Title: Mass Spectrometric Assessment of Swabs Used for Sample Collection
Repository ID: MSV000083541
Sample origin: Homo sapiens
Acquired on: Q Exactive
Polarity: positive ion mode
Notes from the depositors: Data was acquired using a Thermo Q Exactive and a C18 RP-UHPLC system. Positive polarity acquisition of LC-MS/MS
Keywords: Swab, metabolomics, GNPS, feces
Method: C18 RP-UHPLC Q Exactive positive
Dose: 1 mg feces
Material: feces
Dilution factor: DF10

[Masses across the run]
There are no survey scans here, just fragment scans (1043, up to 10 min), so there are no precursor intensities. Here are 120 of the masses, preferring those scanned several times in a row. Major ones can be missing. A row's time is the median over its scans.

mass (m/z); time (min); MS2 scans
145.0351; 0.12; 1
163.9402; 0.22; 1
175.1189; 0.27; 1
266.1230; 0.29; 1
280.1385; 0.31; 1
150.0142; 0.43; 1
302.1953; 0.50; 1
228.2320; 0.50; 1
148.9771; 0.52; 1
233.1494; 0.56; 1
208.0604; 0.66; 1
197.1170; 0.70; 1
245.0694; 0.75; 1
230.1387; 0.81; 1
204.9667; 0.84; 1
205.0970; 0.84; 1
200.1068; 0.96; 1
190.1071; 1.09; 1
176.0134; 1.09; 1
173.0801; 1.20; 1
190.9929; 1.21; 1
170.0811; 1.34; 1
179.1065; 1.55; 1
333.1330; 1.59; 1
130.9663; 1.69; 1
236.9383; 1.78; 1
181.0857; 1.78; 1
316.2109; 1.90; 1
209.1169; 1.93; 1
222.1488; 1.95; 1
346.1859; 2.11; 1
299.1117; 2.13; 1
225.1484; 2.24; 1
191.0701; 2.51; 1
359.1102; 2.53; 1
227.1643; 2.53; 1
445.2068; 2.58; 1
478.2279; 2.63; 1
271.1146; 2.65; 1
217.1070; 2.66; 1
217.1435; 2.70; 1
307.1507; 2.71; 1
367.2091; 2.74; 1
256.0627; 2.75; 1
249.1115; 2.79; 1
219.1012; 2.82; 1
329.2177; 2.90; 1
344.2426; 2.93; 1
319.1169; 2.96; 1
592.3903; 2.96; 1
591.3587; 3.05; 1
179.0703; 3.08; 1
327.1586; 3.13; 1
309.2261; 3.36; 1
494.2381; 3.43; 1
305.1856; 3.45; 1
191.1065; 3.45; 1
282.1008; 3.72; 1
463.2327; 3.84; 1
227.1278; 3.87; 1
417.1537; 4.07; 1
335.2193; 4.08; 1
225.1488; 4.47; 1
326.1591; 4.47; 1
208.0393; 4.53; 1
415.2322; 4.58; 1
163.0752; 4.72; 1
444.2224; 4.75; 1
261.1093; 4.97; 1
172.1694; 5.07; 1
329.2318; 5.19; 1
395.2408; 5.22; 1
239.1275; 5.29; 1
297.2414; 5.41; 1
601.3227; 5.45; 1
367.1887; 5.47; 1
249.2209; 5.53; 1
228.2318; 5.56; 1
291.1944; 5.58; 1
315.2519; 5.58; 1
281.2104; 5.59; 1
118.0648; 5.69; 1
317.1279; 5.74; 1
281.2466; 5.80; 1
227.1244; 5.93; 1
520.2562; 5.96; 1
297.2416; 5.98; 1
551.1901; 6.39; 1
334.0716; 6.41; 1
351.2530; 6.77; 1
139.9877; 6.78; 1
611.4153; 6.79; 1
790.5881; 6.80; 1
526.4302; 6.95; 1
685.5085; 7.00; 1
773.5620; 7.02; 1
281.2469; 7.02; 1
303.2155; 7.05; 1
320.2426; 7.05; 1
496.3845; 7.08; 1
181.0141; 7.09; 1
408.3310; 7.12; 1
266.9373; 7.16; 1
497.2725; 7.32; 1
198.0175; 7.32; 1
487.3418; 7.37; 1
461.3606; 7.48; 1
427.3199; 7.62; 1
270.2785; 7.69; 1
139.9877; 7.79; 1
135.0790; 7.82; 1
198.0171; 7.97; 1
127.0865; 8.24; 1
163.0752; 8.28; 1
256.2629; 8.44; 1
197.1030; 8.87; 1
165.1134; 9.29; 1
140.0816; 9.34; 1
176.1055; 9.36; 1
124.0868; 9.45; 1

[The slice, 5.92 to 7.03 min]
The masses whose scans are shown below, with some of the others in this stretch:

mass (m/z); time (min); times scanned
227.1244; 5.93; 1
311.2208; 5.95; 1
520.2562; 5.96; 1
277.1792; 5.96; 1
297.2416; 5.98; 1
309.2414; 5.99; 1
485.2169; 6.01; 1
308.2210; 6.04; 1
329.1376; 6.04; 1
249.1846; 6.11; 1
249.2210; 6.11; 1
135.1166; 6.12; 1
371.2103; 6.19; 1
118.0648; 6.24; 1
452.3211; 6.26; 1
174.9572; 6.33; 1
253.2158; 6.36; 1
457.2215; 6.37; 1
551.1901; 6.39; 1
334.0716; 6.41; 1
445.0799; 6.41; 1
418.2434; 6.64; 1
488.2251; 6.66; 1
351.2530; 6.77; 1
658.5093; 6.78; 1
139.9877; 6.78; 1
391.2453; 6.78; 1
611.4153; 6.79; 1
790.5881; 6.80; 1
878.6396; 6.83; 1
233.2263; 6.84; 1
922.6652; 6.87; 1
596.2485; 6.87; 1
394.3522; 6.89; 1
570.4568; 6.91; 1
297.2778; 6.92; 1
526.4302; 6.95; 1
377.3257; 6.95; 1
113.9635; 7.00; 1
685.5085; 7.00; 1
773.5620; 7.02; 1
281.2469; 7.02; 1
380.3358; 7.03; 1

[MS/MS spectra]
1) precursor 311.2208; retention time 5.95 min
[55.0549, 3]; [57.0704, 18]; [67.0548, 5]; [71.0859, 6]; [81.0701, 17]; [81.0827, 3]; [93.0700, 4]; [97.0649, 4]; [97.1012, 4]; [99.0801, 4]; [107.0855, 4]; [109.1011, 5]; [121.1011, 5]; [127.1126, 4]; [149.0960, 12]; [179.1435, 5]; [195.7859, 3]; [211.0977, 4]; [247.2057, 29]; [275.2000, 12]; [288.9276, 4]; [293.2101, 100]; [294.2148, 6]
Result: Composition C18H31O4+; not identified further. A better scan would help confirm this.
Peak assignments:
- m/z 57.0704 C4H9+
- m/z 67.0548 C5H7+
- m/z 71.0859 C5H11+
- m/z 81.0701 C6H9+
- m/z 93.0700 C7H9+
- m/z 97.1012 C7H13+
- m/z 109.1011 C8H13+
- m/z 121.1011 C9H13+
- m/z 127.1126 C8H15O+
- m/z 149.0960 C10H13O+
- m/z 179.1435 C12H19O+
- m/z 247.2057 C17H27O+
- m/z 275.2000 C18H27O2+
- m/z 293.2101 C18H29O3+

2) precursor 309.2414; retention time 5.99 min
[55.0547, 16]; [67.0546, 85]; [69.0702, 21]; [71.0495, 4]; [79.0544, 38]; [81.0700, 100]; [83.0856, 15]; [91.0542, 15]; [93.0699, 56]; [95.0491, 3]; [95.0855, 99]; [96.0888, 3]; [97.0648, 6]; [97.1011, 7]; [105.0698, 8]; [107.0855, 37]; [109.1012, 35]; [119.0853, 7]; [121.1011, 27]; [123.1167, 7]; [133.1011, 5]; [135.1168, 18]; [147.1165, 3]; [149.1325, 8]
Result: Composition C19H33O3+; not identified further.
Peak assignments:
- m/z 55.0547 C4H7+
- m/z 67.0546 C5H7+
- m/z 69.0702 C5H9+
- m/z 71.0495 C4H7O+
- m/z 79.0544 C6H7+
- m/z 81.0700 C6H9+
- m/z 83.0856 C6H11+
- m/z 91.0542 C7H7+
- m/z 93.0699 C7H9+
- m/z 95.0855 C7H11+
- m/z 97.0648 C6H9O+
- m/z 97.1011 C7H13+
- m/z 105.0698 C8H9+
- m/z 107.0855 C8H11+
- m/z 109.1012 C8H13+
- m/z 119.0853 C9H11+
- m/z 121.1011 C9H13+
- m/z 123.1167 C9H15+
- m/z 133.1011 C10H13+
- m/z 135.1168 C10H15+
- m/z 149.1325 C11H17+
Structure candidates for C19H34O4 [M+H-H2O]+, most likely first:
- Avocadyne Acetate, C#CCCCCCCCCCCCC(O)CC(O)COC(C)=O 11%
- none of these 89%

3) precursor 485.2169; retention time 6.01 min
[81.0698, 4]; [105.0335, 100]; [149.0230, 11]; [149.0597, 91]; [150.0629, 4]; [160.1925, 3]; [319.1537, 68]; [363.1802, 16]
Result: Ion C27H33O8+, likely [M+H]+ of C27H32O8; structure open.
Peak assignments:
- m/z 105.0335 C7H5O+
- m/z 149.0230 C8H5O3+
- m/z 149.0597 C9H9O2+
- m/z 319.1537 C18H23O5+
- m/z 363.1802 C20H27O6+
Structure candidates for C27H32O8 [M+H]+, most likely first:
- O=C(CCCCCCCC(=O)OCCOC(=O)c1ccccc1)OCCOC(=O)c1ccccc1 (in silico) 17%
- bis(2-benzoyloxyethyl) 2-propylhexanedioate, CCCC(CCCC(=O)OCCOC(=O)c1ccccc1)C(=O)OCCOC(=O)c1ccccc1 6%
- none of these 77%

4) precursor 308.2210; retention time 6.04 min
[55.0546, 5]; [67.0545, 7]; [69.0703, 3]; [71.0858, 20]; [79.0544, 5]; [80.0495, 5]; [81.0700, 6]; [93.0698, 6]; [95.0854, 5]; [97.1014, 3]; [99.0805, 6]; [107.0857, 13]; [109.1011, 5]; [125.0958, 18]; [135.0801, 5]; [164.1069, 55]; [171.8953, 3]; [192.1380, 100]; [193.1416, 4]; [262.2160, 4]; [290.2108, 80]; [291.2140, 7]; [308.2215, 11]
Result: Ion C18H30NO3+, likely [M+H]+ of C18H29NO3; structure open.
Peak assignments:
- m/z 55.0546 C4H7+
- m/z 67.0545 C5H7+
- m/z 71.0858 C5H11+
- m/z 79.0544 C6H7+
- m/z 80.0495 C5H6N+
- m/z 81.0700 C6H9+
- m/z 93.0698 C7H9+
- m/z 95.0854 C7H11+
- m/z 99.0805 C6H11O+
- m/z 107.0857 C8H11+
- m/z 109.1011 C8H13+
- m/z 125.0958 C8H13O+
- m/z 135.0801 C9H11O+
- m/z 164.1069 C10H14NO+
- m/z 192.1380 C12H18NO+
- m/z 290.2108 C18H28NO2+
- m/z 308.2215 precursor

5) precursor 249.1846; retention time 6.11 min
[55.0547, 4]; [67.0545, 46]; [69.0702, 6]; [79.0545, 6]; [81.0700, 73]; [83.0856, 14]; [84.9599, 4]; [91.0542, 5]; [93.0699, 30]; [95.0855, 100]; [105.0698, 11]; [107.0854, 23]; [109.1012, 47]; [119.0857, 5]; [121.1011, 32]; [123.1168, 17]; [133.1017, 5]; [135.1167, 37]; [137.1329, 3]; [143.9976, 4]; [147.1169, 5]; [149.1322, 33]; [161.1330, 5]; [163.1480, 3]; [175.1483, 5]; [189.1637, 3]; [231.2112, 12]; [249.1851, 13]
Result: Composition C16H25O2+; not identified further. Possibly formed in the source.
Peak assignments:
- m/z 67.0545 C5H7+
- m/z 69.0702 C5H9+
- m/z 79.0545 C6H7+
- m/z 81.0700 C6H9+
- m/z 83.0856 C6H11+
- m/z 91.0542 C7H7+
- m/z 93.0699 C7H9+
- m/z 95.0855 C7H11+
- m/z 105.0698 C8H9+
- m/z 107.0854 C8H11+
- m/z 109.1012 C8H13+
- m/z 119.0857 C9H11+
- m/z 121.1011 C9H13+
- m/z 123.1168 C9H15+
- m/z 133.1017 C10H13+
- m/z 135.1167 C10H15+
- m/z 147.1169 C11H15+
- m/z 149.1322 C11H17+
- m/z 161.1330 C12H17+
- m/z 175.1483 C13H19+
- m/z 249.1851 precursor

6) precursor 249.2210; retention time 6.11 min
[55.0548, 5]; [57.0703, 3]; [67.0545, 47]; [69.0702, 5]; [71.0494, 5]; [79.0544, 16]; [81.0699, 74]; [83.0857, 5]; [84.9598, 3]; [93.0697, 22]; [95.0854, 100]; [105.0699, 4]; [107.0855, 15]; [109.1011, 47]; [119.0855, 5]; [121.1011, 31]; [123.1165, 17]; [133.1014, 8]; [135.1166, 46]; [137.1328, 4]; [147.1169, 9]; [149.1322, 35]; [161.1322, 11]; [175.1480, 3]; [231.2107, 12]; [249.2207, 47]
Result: Composition C17H29O+; not identified further.
Peak assignments:
- m/z 55.0548 C4H7+
- m/z 67.0545 C5H7+
- m/z 69.0702 C5H9+
- m/z 71.0494 C4H7O+
- m/z 79.0544 C6H7+
- m/z 81.0699 C6H9+
- m/z 83.0857 C6H11+
- m/z 93.0697 C7H9+
- m/z 95.0854 C7H11+
- m/z 107.0855 C8H11+
- m/z 109.1011 C8H13+
- m/z 119.0855 C9H11+
- m/z 121.1011 C9H13+
- m/z 123.1165 C9H15+
- m/z 133.1014 C10H13+
- m/z 135.1166 C10H15+
- m/z 147.1169 C11H15+
- m/z 149.1322 C11H17+
- m/z 161.1322 C12H17+
- m/z 231.2107 C17H27+
- m/z 249.2207 precursor

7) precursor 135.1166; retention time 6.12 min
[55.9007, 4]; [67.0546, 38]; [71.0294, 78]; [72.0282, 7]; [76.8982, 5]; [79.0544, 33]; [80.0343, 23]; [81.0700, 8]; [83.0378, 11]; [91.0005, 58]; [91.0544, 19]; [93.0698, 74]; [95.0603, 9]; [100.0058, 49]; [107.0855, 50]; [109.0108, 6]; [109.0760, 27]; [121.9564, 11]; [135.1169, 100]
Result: Composition C10H15+; not identified further. Possibly formed in the source.

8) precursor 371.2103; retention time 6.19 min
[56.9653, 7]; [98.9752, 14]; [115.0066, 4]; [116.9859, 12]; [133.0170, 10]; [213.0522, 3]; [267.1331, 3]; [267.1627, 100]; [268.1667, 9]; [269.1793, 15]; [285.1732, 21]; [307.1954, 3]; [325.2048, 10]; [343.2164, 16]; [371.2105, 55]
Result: Mass differences fit CO to 343.2164. Ranked ion formulas (unconfirmed): C17H31N4O3S+, score 0.64. Top candidate: [M+H]+ of C17H30N4O3S. If C17H31N4O3S+: assigned product ions: 343.2164 C16H31N4O2S+, 325.2048 C16H29N4OS+, 285.1732 C13H25N4OS+, 269.1793 C13H25N4S+, 267.1627 C13H23N4S+. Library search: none.

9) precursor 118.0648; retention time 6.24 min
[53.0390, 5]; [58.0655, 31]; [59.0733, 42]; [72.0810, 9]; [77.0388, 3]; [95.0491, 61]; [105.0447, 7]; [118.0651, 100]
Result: Composition C8H8N+; not identified further.

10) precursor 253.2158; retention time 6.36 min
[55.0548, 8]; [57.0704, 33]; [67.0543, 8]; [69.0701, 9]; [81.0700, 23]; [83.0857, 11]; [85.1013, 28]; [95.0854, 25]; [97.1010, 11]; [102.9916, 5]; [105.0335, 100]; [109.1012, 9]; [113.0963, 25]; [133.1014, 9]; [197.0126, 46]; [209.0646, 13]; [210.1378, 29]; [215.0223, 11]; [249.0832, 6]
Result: Tentative composition C16H29O2+.

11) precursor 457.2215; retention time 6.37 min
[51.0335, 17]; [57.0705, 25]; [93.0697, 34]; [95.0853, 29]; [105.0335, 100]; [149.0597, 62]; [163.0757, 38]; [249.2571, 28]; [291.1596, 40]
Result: Tentative composition C26H33O7+. This ion alone may not settle the call.
Peak assignments:
- m/z 57.0705 C4H9+
- m/z 93.0697 C7H9+
- m/z 95.0853 C7H11+
- m/z 105.0335 C7H5O+
- m/z 149.0597 C9H9O2+
- m/z 163.0757 C10H11O2+
- m/z 291.1596 C17H23O4+

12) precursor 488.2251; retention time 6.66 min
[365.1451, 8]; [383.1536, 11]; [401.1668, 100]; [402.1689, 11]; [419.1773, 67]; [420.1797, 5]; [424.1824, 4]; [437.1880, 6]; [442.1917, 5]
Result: Ranked ion formulas (unconfirmed): C19H39NO11P+, score 0.15. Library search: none.

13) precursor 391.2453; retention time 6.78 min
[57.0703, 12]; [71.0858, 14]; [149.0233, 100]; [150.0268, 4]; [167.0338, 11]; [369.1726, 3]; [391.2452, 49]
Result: Ion C21H36NaO5+, likely [M+Na]+ of C21H36O5; structure open. A better scan would help confirm this.
Peak assignments:
- m/z 57.0703 C4H9+
- m/z 71.0858 C5H11+
- m/z 149.0233 C8H5O3+
- m/z 167.0338 C8H7O4+
- m/z 391.2452 precursor
Structure candidates for C21H36O5 [M+Na]+, most likely first:
- 1,2r-diacetoxy-4r-hydroxy-n-heptadeca-16-yne, C#CCCCCCCCCCCCC(O)CC(COC(C)=O)OC(C)=O 8%
- [(2R,4R)-2-acetyloxy-1-hydroxyheptadec-16-yn-4-yl] acetate, C#CCCCCCCCCCCCC(CC(CO)OC(C)=O)OC(C)=O 8%
- 1,4r-diacetoxy-2r-hydroxy-n-heptadec-16-yne, C#CCCCCCCCCCCCC(CC(O)COC(C)=O)OC(C)=O 3%
- none of these 81%

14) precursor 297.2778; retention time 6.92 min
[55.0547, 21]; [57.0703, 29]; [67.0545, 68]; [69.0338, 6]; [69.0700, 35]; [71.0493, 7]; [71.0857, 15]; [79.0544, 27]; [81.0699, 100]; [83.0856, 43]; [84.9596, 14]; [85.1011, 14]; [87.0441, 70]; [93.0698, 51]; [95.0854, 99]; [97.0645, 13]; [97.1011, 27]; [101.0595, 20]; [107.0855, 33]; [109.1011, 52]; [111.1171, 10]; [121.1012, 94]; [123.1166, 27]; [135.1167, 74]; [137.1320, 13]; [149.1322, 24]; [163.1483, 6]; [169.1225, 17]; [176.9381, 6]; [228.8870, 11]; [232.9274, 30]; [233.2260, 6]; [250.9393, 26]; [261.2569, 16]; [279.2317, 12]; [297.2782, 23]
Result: Ion C19H37O2+, likely [M+H]+ of C19H36O2; structure open.
Peak assignments:
- m/z 55.0547 C4H7+
- m/z 57.0703 C4H9+
- m/z 67.0545 C5H7+
- m/z 69.0338 C4H5O+
- m/z 69.0700 C5H9+
- m/z 71.0493 C4H7O+
- m/z 71.0857 C5H11+
- m/z 79.0544 C6H7+
- m/z 81.0699 C6H9+
- m/z 83.0856 C6H11+
- m/z 85.1011 C6H13+
- m/z 87.0441 C4H7O2+
- m/z 93.0698 C7H9+
- m/z 95.0854 C7H11+
- m/z 97.0645 C6H9O+
- m/z 97.1011 C7H13+
- m/z 101.0595 C5H9O2+
- m/z 107.0855 C8H11+
- m/z 109.1011 C8H13+
- m/z 111.1171 C8H15+
- m/z 121.1012 C9H13+
- m/z 123.1166 C9H15+
- m/z 135.1167 C10H15+
- m/z 137.1320 C10H17+
- m/z 149.1322 C11H17+
- m/z 163.1483 C12H19+
- m/z 169.1225 C10H17O2+
- m/z 233.2260 C17H29+
- m/z 261.2569 C19H33+
- m/z 297.2782 precursor

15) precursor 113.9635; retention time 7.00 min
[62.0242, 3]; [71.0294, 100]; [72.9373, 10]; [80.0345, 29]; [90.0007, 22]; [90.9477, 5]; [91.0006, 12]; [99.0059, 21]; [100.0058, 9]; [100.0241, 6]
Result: Reads as iron adduct ion (FeC2H4NO+). A better scan would help confirm this.

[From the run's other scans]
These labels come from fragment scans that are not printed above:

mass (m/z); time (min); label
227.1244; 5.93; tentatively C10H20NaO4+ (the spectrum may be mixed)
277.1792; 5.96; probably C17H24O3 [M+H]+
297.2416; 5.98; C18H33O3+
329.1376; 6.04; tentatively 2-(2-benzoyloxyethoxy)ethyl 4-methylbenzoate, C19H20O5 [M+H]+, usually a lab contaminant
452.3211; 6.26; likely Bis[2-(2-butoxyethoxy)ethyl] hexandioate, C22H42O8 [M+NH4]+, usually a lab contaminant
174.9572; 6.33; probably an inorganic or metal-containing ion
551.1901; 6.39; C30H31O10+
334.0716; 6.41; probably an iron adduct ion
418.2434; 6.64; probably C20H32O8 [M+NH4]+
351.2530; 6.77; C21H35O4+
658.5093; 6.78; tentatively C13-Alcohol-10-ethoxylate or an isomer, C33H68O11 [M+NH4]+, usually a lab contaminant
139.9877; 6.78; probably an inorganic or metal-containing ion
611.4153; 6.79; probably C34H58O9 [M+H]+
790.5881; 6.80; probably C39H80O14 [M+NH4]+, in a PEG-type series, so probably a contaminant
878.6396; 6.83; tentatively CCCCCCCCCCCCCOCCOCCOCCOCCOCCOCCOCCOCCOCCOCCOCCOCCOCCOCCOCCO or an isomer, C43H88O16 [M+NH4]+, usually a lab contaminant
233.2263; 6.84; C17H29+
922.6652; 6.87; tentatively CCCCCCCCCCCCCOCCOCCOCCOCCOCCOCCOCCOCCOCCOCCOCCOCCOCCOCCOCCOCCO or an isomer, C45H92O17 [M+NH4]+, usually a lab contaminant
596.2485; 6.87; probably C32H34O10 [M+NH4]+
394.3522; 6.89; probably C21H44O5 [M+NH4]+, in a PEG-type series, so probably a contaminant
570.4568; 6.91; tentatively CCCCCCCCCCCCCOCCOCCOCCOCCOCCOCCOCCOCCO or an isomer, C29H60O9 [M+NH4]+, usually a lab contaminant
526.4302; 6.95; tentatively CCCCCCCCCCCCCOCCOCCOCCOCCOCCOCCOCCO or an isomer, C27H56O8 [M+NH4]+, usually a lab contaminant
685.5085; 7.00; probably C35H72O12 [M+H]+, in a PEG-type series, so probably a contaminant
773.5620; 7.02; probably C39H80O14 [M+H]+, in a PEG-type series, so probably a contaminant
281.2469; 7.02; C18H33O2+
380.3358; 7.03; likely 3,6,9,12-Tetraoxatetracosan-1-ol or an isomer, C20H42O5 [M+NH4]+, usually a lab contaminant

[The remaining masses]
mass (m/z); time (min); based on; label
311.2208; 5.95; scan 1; probably C18H31O4+
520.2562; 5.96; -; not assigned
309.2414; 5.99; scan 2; C19H33O3+
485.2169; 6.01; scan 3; probably C27H32O8 [M+H]+
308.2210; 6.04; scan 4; probably C18H29NO3 [M+H]+
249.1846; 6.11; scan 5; probably C16H25O2+
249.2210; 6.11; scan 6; C17H29O+
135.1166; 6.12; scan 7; probably C10H15+
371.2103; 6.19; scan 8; not assigned
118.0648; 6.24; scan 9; probably C8H8N+
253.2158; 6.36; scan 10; tentatively C16H29O2+
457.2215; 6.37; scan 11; tentatively C26H33O7+
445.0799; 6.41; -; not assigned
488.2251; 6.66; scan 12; not assigned
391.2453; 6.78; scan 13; probably C21H36O5 [M+Na]+
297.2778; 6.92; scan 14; probably C19H36O2 [M+H]+
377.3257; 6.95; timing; probably [M+H]+ of the molecule that gives 394.3522 (C21H44O5), in a PEG-type series, so probably a contaminant
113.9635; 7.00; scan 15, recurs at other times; probably an iron adduct ion (perhaps background, or a peak's tail)

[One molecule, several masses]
- At 6.89 min, 2 masses probably come from one molecule, C21H44O5, in a PEG-type series, so probably a contaminant: 394.3522 [M+NH4]+ and 377.3257 [M+H]+.